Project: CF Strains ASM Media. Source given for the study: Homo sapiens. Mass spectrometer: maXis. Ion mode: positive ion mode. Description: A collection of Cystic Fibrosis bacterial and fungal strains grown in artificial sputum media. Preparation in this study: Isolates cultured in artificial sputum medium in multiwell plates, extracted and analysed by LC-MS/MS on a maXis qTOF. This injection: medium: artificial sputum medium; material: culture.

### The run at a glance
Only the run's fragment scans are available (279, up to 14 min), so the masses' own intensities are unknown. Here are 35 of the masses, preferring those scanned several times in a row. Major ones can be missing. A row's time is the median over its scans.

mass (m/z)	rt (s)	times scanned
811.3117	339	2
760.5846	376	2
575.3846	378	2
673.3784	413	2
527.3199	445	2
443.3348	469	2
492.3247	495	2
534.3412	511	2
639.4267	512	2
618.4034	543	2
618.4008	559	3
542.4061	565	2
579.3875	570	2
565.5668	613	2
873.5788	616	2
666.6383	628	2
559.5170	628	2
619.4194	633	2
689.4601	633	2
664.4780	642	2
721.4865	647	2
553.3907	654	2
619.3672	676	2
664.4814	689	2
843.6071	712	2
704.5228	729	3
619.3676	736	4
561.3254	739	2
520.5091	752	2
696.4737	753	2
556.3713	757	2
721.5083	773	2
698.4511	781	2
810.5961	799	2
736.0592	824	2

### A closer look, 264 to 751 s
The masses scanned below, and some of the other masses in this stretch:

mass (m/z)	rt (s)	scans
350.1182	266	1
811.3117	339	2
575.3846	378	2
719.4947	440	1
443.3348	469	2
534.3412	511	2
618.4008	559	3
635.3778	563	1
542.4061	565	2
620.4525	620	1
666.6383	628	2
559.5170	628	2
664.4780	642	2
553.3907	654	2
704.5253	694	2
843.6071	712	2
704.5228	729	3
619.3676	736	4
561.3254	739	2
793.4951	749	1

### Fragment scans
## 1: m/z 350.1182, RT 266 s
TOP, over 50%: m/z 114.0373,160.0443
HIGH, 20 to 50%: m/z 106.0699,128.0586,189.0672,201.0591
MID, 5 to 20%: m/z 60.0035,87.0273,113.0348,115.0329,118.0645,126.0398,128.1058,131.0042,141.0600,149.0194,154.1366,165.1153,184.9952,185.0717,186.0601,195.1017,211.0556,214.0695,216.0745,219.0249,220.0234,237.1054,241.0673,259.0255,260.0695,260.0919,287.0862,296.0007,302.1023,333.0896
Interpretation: Mass differences fit NH3 to 333.0896. Assigned ions: 201.0591 C9H13O3S+, 189.0672 C10H9N2O2+, 114.0373 C5H8NS+. Ion formula probably C16H20N3O4S+. (p = 0.69)

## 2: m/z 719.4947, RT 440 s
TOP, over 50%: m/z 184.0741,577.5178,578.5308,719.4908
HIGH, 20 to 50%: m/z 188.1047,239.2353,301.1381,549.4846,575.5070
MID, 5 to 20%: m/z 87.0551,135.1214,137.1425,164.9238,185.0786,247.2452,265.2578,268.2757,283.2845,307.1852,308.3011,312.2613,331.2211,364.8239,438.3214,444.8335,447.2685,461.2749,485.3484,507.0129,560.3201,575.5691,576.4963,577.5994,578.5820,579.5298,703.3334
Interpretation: Low-mass fragments fit 87.0551 C3H7N2O+. No confident formula. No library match.

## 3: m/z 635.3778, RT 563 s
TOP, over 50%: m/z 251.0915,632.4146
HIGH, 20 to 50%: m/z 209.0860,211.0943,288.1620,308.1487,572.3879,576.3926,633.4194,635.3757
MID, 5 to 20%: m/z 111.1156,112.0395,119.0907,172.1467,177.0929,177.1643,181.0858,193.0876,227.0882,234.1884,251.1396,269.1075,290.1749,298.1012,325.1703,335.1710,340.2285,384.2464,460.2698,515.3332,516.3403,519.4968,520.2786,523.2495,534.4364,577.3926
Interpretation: Low-mass fragments fit 112.0395 C5H6NO2+, 111.1156 C8H15+. No confident formula. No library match.

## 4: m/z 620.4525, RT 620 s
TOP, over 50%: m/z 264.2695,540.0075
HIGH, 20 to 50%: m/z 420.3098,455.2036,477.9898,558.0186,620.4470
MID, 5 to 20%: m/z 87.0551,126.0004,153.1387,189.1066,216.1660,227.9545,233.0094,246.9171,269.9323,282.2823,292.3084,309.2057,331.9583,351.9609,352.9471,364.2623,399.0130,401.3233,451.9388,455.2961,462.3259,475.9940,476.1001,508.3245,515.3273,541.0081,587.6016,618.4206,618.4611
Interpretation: Low-mass fragments fit 153.1387 C9H17N2+, 87.0551 C3H7N2O+. No confident formula. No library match.

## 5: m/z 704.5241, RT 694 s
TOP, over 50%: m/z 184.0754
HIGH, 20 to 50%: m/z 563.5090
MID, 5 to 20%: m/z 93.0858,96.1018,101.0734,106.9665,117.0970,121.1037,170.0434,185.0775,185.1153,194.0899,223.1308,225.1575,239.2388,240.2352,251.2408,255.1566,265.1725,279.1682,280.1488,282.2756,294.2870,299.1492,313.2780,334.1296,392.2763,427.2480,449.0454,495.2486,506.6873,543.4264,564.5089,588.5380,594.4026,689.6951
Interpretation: Mass differences fit C2H8NO4P to 563.5090. Assigned ions: 564.5089 C32H71NO4P+, 427.2480 C19H40O8P+, 184.0754 C12H10NO+. Composition C38H75NO8P+; not identified further.

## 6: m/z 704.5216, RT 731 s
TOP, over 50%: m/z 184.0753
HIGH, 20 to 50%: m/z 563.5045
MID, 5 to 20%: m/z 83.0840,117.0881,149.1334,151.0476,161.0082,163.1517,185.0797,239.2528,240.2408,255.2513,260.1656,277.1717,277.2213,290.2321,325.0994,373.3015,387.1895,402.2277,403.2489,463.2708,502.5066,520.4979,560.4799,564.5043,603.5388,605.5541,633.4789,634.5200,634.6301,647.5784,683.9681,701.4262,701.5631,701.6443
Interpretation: Mass differences fit C2H8NO4P to 563.5045. Fragments: 563.5045 C36H67O4+, 560.4799 C32H67NO4P+, 402.2277 C16H37NO8P+, 290.2321 C15H32NO4+, 260.1656 C16H22NO2+, 184.0753 C12H10NO+. Ion formula probably C38H75NO8P+. (p = 0.75) Likely class: Glycerophospholipids.

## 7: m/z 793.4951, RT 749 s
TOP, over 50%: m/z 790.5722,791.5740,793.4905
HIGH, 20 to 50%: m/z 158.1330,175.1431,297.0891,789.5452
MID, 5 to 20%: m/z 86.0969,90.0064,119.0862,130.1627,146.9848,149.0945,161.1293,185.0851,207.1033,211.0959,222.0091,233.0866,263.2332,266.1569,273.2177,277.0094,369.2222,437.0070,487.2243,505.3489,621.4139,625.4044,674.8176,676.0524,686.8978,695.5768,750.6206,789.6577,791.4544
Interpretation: Low-mass fragments fit 119.0862 C9H11+, 86.0969 C5H12N+. No confident formula. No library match.

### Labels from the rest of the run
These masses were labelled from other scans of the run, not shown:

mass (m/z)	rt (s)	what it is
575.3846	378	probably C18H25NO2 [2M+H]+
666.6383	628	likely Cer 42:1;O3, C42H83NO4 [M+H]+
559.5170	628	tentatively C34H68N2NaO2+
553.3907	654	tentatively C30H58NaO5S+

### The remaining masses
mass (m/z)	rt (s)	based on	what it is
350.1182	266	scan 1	tentatively C16H20N3O4S+
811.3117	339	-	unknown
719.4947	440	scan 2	unknown
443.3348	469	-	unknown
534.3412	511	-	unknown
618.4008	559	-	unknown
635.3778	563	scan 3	unknown
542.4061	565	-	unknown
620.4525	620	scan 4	unknown
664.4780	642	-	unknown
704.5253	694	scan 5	probably C38H75NO8P+
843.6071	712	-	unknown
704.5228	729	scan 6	tentatively C38H75NO8P+
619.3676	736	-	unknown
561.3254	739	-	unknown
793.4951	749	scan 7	unknown